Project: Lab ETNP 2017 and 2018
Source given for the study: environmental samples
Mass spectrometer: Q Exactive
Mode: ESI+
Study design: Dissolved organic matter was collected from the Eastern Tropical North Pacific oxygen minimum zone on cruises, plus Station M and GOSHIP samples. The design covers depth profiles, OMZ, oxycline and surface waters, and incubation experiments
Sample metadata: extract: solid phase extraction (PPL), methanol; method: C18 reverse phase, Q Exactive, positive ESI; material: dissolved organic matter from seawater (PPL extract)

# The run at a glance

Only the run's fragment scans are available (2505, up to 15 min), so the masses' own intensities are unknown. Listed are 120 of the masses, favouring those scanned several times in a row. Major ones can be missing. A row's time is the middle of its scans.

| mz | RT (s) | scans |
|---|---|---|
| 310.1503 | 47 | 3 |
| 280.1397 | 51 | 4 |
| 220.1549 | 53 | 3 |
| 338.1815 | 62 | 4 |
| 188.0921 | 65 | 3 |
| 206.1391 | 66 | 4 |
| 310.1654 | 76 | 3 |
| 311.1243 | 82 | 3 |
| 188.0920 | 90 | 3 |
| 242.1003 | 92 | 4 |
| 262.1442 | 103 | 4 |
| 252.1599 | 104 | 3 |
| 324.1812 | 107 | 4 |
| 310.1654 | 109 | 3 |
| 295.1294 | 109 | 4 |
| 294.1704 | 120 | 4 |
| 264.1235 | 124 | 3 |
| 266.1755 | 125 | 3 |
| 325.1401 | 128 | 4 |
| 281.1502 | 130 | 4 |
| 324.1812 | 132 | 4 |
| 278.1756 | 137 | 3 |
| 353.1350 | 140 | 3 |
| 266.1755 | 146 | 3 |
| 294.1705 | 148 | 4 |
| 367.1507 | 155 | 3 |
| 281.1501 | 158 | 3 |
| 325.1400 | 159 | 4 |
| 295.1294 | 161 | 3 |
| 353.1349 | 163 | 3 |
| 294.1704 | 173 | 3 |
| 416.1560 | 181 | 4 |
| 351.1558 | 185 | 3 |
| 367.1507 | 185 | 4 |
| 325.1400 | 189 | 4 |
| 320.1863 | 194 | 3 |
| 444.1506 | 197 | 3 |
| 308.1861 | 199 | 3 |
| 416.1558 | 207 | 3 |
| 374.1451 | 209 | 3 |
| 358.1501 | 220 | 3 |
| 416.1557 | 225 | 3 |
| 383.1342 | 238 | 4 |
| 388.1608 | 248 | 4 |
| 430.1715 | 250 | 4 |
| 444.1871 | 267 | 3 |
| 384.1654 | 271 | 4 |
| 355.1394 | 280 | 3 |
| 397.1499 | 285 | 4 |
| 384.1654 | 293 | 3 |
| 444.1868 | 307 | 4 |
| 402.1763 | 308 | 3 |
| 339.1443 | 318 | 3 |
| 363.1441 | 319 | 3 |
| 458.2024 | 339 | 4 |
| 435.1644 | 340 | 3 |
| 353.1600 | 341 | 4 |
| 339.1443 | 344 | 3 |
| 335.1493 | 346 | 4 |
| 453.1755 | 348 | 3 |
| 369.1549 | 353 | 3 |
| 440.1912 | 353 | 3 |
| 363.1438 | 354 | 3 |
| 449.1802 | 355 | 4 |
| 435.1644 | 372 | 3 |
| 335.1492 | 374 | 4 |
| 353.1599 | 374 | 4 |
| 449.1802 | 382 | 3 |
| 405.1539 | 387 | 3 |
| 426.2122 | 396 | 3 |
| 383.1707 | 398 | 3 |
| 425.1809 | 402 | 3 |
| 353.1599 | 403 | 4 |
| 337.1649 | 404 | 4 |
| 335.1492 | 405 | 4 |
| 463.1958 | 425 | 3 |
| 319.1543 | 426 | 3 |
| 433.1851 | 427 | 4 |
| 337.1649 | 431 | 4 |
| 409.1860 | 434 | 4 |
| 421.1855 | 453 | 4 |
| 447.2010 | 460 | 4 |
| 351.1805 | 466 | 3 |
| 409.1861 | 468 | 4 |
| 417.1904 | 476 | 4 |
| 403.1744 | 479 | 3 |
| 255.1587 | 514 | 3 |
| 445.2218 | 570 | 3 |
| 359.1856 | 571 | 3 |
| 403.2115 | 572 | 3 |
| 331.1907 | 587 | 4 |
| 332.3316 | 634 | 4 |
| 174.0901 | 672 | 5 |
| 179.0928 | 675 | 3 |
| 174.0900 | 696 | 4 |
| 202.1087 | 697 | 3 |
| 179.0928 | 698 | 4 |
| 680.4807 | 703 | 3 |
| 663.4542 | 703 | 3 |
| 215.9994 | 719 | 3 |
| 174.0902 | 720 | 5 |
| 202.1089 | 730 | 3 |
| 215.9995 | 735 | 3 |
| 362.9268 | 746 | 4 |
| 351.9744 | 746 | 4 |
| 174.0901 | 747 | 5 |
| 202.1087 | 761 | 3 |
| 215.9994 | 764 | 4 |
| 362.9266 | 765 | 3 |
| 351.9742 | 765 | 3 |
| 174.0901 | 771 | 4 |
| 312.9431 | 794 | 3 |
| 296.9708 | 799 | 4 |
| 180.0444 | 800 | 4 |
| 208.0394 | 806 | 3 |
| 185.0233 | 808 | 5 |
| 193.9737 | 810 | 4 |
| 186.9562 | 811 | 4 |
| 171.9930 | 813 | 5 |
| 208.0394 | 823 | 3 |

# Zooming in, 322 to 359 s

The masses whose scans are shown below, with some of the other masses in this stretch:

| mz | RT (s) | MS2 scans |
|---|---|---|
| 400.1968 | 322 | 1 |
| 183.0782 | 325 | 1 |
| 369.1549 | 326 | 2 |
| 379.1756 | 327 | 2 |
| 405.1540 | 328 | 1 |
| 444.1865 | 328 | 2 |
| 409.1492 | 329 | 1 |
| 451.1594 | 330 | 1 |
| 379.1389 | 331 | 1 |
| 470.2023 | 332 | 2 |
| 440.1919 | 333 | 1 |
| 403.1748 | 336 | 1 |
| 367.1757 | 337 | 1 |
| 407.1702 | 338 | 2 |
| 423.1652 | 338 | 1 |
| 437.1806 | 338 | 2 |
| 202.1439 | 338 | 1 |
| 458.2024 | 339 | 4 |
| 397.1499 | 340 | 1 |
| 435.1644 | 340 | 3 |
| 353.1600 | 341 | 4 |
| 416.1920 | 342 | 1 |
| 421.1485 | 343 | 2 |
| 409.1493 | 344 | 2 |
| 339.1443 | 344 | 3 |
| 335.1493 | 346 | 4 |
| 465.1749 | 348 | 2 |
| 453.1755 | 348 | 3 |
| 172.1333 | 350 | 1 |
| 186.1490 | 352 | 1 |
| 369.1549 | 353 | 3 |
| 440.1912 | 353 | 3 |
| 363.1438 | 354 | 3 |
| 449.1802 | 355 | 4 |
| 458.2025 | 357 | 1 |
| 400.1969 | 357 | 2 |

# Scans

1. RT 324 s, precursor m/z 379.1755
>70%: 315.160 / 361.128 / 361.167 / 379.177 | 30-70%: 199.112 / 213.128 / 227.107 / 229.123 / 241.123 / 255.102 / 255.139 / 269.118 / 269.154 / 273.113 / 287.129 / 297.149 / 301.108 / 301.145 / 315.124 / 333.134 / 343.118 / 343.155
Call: Likely formula C20H26O7 ([M+H]+, ion C20H27O7+).
Peak formulas, by exact mass:
- 379.177 C20H27O7+ precursor
- 343.155 C20H23O5+ loss of 2 H2O
- 333.134 C18H21O6+ loss of C2H6O
- 315.160 C19H23O4+ loss of CH2O2 + H2O
- 315.124 C18H19O5+
- 301.145 C18H21O4+ loss of C2H6O3
- 301.108 C17H17O5+
- 297.149 C19H21O3+
- 287.129 C17H19O4+ loss of C3H8O3
- 273.113 C16H17O4+
- 269.154 C18H21O2+
- 269.118 C17H17O3+
- 255.139 C17H19O2+
- 241.123 C16H17O2+
- 229.123 C15H17O2+
- 227.107 C15H15O2+
- 213.128 C15H17O+
- 199.112 C14H15O+

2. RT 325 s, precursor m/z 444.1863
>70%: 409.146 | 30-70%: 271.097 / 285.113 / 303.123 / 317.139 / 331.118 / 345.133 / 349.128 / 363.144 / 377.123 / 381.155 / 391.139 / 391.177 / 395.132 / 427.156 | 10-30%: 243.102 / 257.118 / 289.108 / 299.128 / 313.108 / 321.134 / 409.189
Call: Likely formula C20H26O10 ([M+NH4]+, ion C20H30NO10+).
Peak formulas, by exact mass:
- 391.139 C20H23O8+ loss of 2 H2O + NH3
- 381.155 C19H25O8+ loss of CH5NO2
- 377.123 C19H21O8+
- 363.144 C19H23O7+
- 349.128 C18H21O7+
- 345.133 C19H21O6+
- 331.118 C18H19O6+
- 321.134 C17H21O6+
- 317.139 C18H21O5+
- 313.108 C18H17O5+
- 303.123 C17H19O5+
- 299.128 C18H19O4+
- 285.113 C17H17O4+
- 243.102 C15H15O3+

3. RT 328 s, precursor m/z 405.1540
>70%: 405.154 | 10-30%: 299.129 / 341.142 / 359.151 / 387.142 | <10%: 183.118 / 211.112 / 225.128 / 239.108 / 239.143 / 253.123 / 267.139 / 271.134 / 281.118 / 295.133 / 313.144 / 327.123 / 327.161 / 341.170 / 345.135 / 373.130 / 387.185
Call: Probably not a sample metabolite as such: calcium adduct ion, CaC15H29N2O8+.

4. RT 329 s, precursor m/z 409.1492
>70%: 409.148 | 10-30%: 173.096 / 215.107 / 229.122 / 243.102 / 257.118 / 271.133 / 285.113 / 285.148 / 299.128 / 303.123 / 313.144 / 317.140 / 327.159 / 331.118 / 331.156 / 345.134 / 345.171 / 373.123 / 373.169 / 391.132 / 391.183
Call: Likely formula C20H24O9 ([M+H]+, ion C20H25O9+).
Peak formulas, by exact mass:
- 409.148 C20H25O9+ precursor
- 345.134 C19H21O6+ loss of CH2O2 + H2O
- 331.156 C19H23O5+ loss of CH2O4
- 331.118 C18H19O6+ loss of C2H6O3
- 317.140 C18H21O5+ loss of C2H4O4
- 313.144 C19H21O4+ loss of CH4O5
- 303.123 C17H19O5+
- 299.128 C18H19O4+
- 285.148 C18H21O3+
- 285.113 C17H17O4+
- 271.133 C17H19O3+
- 257.118 C16H17O3+
- 243.102 C15H15O3+
- 229.122 C15H17O2+
- 215.107 C14H15O2+
- 173.096 C12H13O+

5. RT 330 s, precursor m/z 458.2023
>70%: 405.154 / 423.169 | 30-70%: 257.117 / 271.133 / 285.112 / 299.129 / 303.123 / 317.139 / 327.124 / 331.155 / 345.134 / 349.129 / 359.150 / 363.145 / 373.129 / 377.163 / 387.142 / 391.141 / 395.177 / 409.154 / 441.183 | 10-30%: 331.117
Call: Likely formula C21H28O10 ([M+NH4]+, ion C21H32NO10+).
Peak formulas, by exact mass:
- 405.154 C21H25O8+ loss of 2 H2O + NH3
- 391.141 C20H23O8+
- 373.129 C20H21O7+
- 363.145 C19H23O7+
- 359.150 C20H23O6+
- 349.129 C18H21O7+
- 345.134 C19H21O6+
- 331.155 C19H23O5+
- 331.117 C18H19O6+
- 327.124 C19H19O5+
- 317.139 C18H21O5+
- 299.129 C18H19O4+

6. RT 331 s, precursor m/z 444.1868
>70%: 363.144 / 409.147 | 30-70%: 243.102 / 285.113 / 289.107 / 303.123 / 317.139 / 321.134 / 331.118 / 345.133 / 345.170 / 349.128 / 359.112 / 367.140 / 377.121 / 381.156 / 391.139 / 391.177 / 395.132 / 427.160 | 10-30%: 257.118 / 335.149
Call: Likely formula C20H26O10 ([M+NH4]+, ion C20H30NO10+).
Peak formulas, by exact mass:
- 427.160 C20H27O10+ loss of NH3
- 391.139 C20H23O8+ loss of 2 H2O + NH3
- 381.156 C19H25O8+ loss of CH5NO2
- 367.140 C18H23O8+ loss of C2H7NO2
- 363.144 C19H23O7+
- 359.112 C19H19O7+
- 349.128 C18H21O7+
- 345.133 C19H21O6+
- 335.149 C18H23O6+
- 331.118 C18H19O6+
- 321.134 C17H21O6+
- 317.139 C18H21O5+
- 303.123 C17H19O5+
- 285.113 C17H17O4+
- 243.102 C15H15O3+

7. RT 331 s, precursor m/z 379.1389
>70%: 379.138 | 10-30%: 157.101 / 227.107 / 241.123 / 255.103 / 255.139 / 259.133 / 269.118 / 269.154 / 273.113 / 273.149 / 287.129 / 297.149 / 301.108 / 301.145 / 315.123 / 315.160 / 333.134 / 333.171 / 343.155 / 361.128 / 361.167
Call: Tentative composition C19H23O8+.
Peak formulas, by exact mass:
- 379.138 C19H23O8+ precursor
- 361.128 C19H21O7+ loss of H2O
- 333.134 C18H21O6+ loss of CH2O2
- 315.123 C18H19O5+ loss of CH2O2 + H2O
- 301.145 C18H21O4+ loss of CH2O4
- 301.108 C17H17O5+ loss of C2H6O3
- 287.129 C17H19O4+ loss of C2H4O4
- 273.149 C17H21O3+
- 273.113 C16H17O4+
- 269.118 C17H17O3+
- 259.133 C16H19O3+
- 255.139 C17H19O2+
- 255.103 C16H15O3+
- 241.123 C16H17O2+
- 227.107 C15H15O2+
- 157.101 C12H13+

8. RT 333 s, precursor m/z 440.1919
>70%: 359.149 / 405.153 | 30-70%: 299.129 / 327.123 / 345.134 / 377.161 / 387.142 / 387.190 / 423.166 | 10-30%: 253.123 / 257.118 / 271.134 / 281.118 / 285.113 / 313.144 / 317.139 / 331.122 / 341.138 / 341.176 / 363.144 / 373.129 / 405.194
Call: Composition C21H30NO9+; not identified further.
Peak formulas, by exact mass:
- 423.166 C21H27O9+ loss of NH3
- 387.190 C18H29NO8+•
- 377.161 C20H25O7+ loss of CH5NO2
- 373.129 C20H21O7+
- 363.144 C19H23O7+ loss of C2H7NO2
- 359.149 C20H23O6+
- 345.134 C19H21O6+
- 341.138 C20H21O5+
- 327.123 C19H19O5+
- 317.139 C18H21O5+
- 313.144 C19H21O4+
- 299.129 C18H19O4+
- 281.118 C18H17O3+
- 271.134 C17H19O3+
- 257.118 C16H17O3+

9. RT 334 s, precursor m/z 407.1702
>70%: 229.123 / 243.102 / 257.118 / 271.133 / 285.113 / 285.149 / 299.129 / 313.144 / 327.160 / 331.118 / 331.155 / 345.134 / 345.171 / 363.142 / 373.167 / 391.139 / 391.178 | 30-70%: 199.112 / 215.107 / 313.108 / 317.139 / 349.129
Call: Likely formula C21H26O8 ([M+H]+, ion C21H27O8+). This scan alone may not settle the call.
Peak formulas, by exact mass:
- 391.139 C20H23O8+ loss of CH4
- 349.129 C18H21O7+ loss of C3H6O
- 345.171 C20H25O5+ loss of CH2O3
- 345.134 C19H21O6+ loss of C2H6O2
- 331.155 C19H23O5+ loss of C2H4O3
- 331.118 C18H19O6+ loss of C3H8O2
- 327.160 C20H23O4+ loss of CH4O4
- 317.139 C18H21O5+ loss of C3H6O3
- 313.144 C19H21O4+ loss of C2H6O4
- 313.108 C18H17O5+
- 299.129 C18H19O4+
- 285.149 C18H21O3+
- 285.113 C17H17O4+
- 271.133 C17H19O3+
- 257.118 C16H17O3+
- 243.102 C15H15O3+
- 229.123 C15H17O2+
- 215.107 C14H15O2+
- 199.112 C14H15O+

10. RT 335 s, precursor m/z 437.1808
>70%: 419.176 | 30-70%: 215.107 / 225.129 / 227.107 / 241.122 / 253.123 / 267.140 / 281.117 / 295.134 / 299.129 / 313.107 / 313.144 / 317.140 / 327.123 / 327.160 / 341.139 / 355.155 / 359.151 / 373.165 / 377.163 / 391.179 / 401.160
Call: Likely formula C22H28O9 ([M+H]+, ion C22H29O9+).
Peak formulas, by exact mass:
- 401.160 C22H25O7+ loss of 2 H2O
- 373.165 C21H25O6+ loss of CH2O2 + H2O
- 355.155 C21H23O5+
- 341.139 C20H21O5+
- 327.160 C20H23O4+
- 327.123 C19H19O5+
- 317.140 C18H21O5+
- 313.144 C19H21O4+
- 299.129 C18H19O4+
- 295.134 C19H19O3+
- 253.123 C17H17O2+
- 241.122 C16H17O2+
- 227.107 C15H15O2+
- 225.129 C16H17O+
- 215.107 C14H15O2+

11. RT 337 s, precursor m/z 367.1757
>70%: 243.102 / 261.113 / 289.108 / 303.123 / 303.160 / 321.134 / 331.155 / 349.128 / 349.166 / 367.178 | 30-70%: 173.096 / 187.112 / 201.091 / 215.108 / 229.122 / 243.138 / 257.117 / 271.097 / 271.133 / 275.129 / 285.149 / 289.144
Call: Likely formula C19H26O7 ([M+H]+, ion C19H27O7+).
Peak formulas, by exact mass:
- 367.178 C19H27O7+ precursor
- 349.166 C19H25O6+ loss of H2O
- 331.155 C19H23O5+ loss of 2 H2O
- 321.134 C17H21O6+ loss of C2H6O
- 303.160 C18H23O4+ loss of CH2O2 + H2O
- 303.123 C17H19O5+
- 289.144 C17H21O4+ loss of C2H6O3
- 289.108 C16H17O5+
- 285.149 C18H21O3+
- 275.129 C16H19O4+ loss of C3H8O3
- 271.133 C17H19O3+
- 271.097 C16H15O4+
- 261.113 C15H17O4+
- 257.117 C16H17O3+
- 243.138 C16H19O2+
- 229.122 C15H17O2+
- 215.108 C14H15O2+
- 201.091 C13H13O2+
- 187.112 C13H15O+
- 173.096 C12H13O+

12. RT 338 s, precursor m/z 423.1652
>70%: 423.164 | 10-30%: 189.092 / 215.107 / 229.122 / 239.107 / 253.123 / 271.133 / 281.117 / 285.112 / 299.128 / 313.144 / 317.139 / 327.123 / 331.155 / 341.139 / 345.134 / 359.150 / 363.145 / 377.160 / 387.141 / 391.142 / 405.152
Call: Likely formula C21H26O9 ([M+H]+, ion C21H27O9+). Likely class: Prenol lipids.
Peak formulas, by exact mass:
- 423.164 C21H27O9+ precursor
- 377.160 C20H25O7+ loss of CH2O2
- 363.145 C19H23O7+ loss of C2H4O2
- 359.150 C20H23O6+ loss of CH2O2 + H2O
- 345.134 C19H21O6+ loss of C2H6O3
- 341.139 C20H21O5+
- 331.155 C19H23O5+ loss of C2H4O4
- 327.123 C19H19O5+
- 317.139 C18H21O5+
- 313.144 C19H21O4+
- 299.128 C18H19O4+
- 285.112 C17H17O4+
- 281.117 C18H17O3+
- 271.133 C17H19O3+
- 253.123 C17H17O2+
- 239.107 C16H15O2+
- 229.122 C15H17O2+
- 215.107 C14H15O2+
- 189.092 C12H13O2+

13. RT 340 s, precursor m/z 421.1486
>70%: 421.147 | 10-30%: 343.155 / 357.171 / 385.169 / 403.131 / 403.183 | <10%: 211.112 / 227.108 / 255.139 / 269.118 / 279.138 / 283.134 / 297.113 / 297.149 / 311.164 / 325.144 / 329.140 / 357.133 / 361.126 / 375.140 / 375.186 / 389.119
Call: Tentative composition C21H25O9+. This scan alone may not settle the call.
Peak formulas, by exact mass:
- 421.147 C21H25O9+ precursor
- 357.133 C20H21O6+ loss of CH2O2 + H2O
- 343.155 C20H23O5+ loss of CH2O4
- 329.140 C19H21O5+ loss of C2H4O4
- 325.144 C20H21O4+ loss of CH4O5
- 297.149 C19H21O3+
- 297.113 C18H17O4+
- 283.134 C18H19O3+
- 279.138 C19H19O2+
- 269.118 C17H17O3+
- 255.139 C17H19O2+
- 227.108 C15H15O2+
- 211.112 C15H15O+

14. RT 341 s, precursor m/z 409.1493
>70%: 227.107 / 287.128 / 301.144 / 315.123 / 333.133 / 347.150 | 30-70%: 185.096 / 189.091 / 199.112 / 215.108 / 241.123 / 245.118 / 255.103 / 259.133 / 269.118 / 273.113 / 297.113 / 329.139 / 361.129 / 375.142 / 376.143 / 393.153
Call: Likely formula C20H24O9 ([M+H]+, ion C20H25O9+).
Peak formulas, by exact mass:
- 361.129 C19H21O7+ loss of CH4O2
- 347.150 C19H23O6+ loss of CH2O3
- 333.133 C18H21O6+ loss of C2H4O3
- 329.139 C19H21O5+ loss of CH4O4
- 315.123 C18H19O5+ loss of C2H6O4
- 301.144 C18H21O4+
- 297.113 C18H17O4+
- 287.128 C17H19O4+
- 273.113 C16H17O4+
- 269.118 C17H17O3+
- 259.133 C16H19O3+
- 255.103 C16H15O3+
- 245.118 C15H17O3+
- 241.123 C16H17O2+
- 227.107 C15H15O2+
- 215.108 C14H15O2+
- 199.112 C14H15O+
- 189.091 C12H13O2+
- 185.096 C13H13O+

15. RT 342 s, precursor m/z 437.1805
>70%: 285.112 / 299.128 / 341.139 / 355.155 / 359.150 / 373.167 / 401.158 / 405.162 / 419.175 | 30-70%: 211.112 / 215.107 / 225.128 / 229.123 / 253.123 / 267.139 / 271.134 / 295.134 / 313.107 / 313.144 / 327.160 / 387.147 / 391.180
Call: Likely formula C22H28O9 ([M+H]+, ion C22H29O9+).
Peak formulas, by exact mass:
- 401.158 C22H25O7+ loss of 2 H2O
- 359.150 C20H23O6+ loss of C2H6O3
- 355.155 C21H23O5+
- 341.139 C20H21O5+
- 327.160 C20H23O4+
- 313.144 C19H21O4+
- 299.128 C18H19O4+
- 295.134 C19H19O3+
- 285.112 C17H17O4+
- 271.134 C17H19O3+
- 267.139 C18H19O2+
- 253.123 C17H17O2+
- 229.123 C15H17O2+
- 225.128 C16H17O+
- 215.107 C14H15O2+
- 211.112 C15H15O+

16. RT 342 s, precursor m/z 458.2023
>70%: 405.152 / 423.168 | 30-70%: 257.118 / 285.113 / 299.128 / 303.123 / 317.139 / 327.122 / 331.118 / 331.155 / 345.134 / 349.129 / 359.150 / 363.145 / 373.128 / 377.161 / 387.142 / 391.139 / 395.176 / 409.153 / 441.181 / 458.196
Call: Likely formula C21H28O10 ([M+NH4]+, ion C21H32NO10+).
Peak formulas, by exact mass:
- 391.139 C20H23O8+
- 377.161 C20H25O7+
- 373.128 C20H21O7+
- 363.145 C19H23O7+
- 359.150 C20H23O6+
- 349.129 C18H21O7+
- 345.134 C19H21O6+
- 331.155 C19H23O5+
- 331.118 C18H19O6+
- 327.122 C19H19O5+
- 317.139 C18H21O5+
- 299.128 C18H19O4+

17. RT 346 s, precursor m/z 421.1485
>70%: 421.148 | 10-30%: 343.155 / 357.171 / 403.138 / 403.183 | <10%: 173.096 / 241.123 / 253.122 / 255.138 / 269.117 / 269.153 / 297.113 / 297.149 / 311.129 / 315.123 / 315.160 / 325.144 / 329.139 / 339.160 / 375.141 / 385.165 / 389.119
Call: Tentative composition C21H25O9+. This scan alone may not settle the call.
Peak formulas, by exact mass:
- 421.148 C21H25O9+ precursor
- 403.138 C21H23O8+ loss of H2O
- 343.155 C20H23O5+ loss of CH2O4
- 329.139 C19H21O5+ loss of C2H4O4
- 325.144 C20H21O4+ loss of CH4O5
- 315.160 C19H23O4+
- 315.123 C18H19O5+
- 311.129 C19H19O4+
- 297.149 C19H21O3+
- 297.113 C18H17O4+
- 269.117 C17H17O3+
- 255.138 C17H19O2+
- 253.122 C17H17O2+
- 241.123 C16H17O2+
- 173.096 C12H13O+

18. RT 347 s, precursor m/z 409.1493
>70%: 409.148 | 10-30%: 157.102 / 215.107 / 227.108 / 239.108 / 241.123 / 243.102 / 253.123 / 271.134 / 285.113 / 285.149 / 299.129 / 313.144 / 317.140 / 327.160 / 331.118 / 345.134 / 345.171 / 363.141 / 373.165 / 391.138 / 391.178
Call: Likely formula C20H24O9 ([M+H]+, ion C20H25O9+).
Peak formulas, by exact mass:
- 409.148 C20H25O9+ precursor
- 391.138 C20H23O8+ loss of H2O
- 345.134 C19H21O6+ loss of CH2O2 + H2O
- 331.118 C18H19O6+ loss of C2H6O3
- 317.140 C18H21O5+ loss of C2H4O4
- 313.144 C19H21O4+ loss of CH4O5
- 299.129 C18H19O4+
- 285.149 C18H21O3+
- 285.113 C17H17O4+
- 271.134 C17H19O3+
- 253.123 C17H17O2+
- 243.102 C15H15O3+
- 241.123 C16H17O2+
- 239.108 C16H15O2+
- 227.108 C15H15O2+
- 215.107 C14H15O2+
- 157.102 C12H13+

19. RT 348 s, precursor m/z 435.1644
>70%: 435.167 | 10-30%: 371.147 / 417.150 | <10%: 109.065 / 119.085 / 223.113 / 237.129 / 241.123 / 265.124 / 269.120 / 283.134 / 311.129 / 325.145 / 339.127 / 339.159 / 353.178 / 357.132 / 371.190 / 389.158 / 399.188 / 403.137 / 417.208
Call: Tentative composition C22H27O9+. This scan alone may not settle the call.
Peak formulas, by exact mass:
- 435.167 C22H27O9+ precursor
- 339.159 C21H23O4+ loss of CH4O5
- 311.129 C19H19O4+
- 283.134 C18H19O3+
- 265.124 C18H17O2+
- 241.123 C16H17O2+
- 223.113 C16H15O+
- 119.085 C9H11+
- 109.065 C7H9O+

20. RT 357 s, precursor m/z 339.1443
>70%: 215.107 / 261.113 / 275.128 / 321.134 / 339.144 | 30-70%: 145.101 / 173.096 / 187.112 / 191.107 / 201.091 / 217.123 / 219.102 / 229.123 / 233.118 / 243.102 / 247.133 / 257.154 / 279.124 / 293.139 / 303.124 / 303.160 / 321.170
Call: Likely formula C17H22O7 ([M+H]+, ion C17H23O7+).
Peak formulas, by exact mass:
- 339.144 C17H23O7+ precursor
- 321.134 C17H21O6+ loss of H2O
- 303.124 C17H19O5+ loss of 2 H2O
- 293.139 C16H21O5+ loss of CH2O2
- 279.124 C15H19O5+ loss of C2H4O2
- 275.128 C16H19O4+ loss of CH2O2 + H2O
- 261.113 C15H17O4+ loss of C2H6O3
- 247.133 C15H19O3+ loss of C2H4O4
- 243.102 C15H15O3+
- 233.118 C14H17O3+
- 229.123 C15H17O2+
- 219.102 C13H15O3+
- 217.123 C14H17O2+
- 215.107 C14H15O2+
- 201.091 C13H13O2+
- 191.107 C12H15O2+
- 187.112 C13H15O+
- 173.096 C12H13O+
- 145.101 C11H13+

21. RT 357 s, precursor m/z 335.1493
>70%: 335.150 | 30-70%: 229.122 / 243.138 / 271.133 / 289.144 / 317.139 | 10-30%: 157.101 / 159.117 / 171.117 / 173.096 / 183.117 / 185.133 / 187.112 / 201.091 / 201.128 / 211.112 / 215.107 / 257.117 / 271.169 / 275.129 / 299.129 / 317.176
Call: Composition C18H23O6+; not identified further.
Peak formulas, by exact mass:
- 335.150 C18H23O6+ precursor
- 317.139 C18H21O5+ loss of H2O
- 299.129 C18H19O4+ loss of 2 H2O
- 289.144 C17H21O4+ loss of CH2O2
- 275.129 C16H19O4+ loss of C2H4O2
- 271.133 C17H19O3+ loss of CH2O2 + H2O
- 257.117 C16H17O3+ loss of C2H6O3
- 243.138 C16H19O2+ loss of C2H4O4
- 229.122 C15H17O2+
- 215.107 C14H15O2+
- 211.112 C15H15O+
- 201.128 C14H17O+
- 201.091 C13H13O2+
- 187.112 C13H15O+
- 185.133 C14H17+
- 183.117 C14H15+
- 173.096 C12H13O+
- 171.117 C13H15+
- 159.117 C12H15+
- 157.101 C12H13+

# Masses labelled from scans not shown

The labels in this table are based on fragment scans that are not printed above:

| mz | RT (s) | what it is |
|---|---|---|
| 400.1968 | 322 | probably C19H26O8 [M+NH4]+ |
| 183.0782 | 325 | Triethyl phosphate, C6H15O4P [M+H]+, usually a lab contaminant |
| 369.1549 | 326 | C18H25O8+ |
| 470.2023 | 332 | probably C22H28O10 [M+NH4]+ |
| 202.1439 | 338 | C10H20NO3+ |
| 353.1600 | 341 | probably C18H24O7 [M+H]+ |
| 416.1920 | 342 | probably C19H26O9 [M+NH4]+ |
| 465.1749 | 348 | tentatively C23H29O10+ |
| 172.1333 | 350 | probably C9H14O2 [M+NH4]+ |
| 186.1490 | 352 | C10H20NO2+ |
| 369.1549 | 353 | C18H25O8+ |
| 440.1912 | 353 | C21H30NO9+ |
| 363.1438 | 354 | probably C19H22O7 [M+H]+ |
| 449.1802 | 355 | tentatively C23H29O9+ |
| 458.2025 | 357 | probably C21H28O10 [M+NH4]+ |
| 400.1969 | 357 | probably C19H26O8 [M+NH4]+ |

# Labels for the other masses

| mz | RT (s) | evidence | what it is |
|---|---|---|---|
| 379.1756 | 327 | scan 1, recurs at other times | probably C20H26O7 [M+H]+ (perhaps background, or a peak's tail) |
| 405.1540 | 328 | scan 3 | probably a calcium adduct ion |
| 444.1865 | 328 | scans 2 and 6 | probably C20H26O10 [M+NH4]+ |
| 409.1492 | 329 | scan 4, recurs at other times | probably C20H24O9 [M+H]+ (perhaps background, or a peak's tail) |
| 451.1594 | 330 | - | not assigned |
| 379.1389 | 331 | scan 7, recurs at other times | tentatively C19H23O8+ (perhaps background, or a peak's tail) |
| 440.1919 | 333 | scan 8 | C21H30NO9+ |
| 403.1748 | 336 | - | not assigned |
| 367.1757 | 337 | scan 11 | probably C19H26O7 [M+H]+ |
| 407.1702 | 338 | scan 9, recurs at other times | probably C21H26O8 [M+H]+ (perhaps background, or a peak's tail) |
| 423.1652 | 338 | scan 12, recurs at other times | probably C21H26O9 [M+H]+ (perhaps background, or a peak's tail) |
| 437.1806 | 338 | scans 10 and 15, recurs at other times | probably C22H28O9 [M+H]+ (perhaps background, or a peak's tail) |
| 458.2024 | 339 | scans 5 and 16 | probably C21H28O10 [M+NH4]+ |
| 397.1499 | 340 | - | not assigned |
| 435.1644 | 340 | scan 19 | tentatively C22H27O9+ |
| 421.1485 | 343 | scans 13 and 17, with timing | tentatively C21H25O9+, though it may just be [M+Na]+ of the molecule that gives 416.1920 (C19H26O9) |
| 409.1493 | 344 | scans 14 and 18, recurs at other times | probably C20H24O9 [M+H]+ (perhaps background, or a peak's tail) |
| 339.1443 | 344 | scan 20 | probably C17H22O7 [M+H]+ |
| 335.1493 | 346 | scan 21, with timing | probably [M+H-H2O]+ of the molecule that gives 353.1600 (C18H24O7) |
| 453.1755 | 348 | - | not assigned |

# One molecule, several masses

- At 341 s, 2 masses probably come from one molecule, C18H24O7: 353.1600 [M+H]+ and 335.1493 [M+H-H2O]+.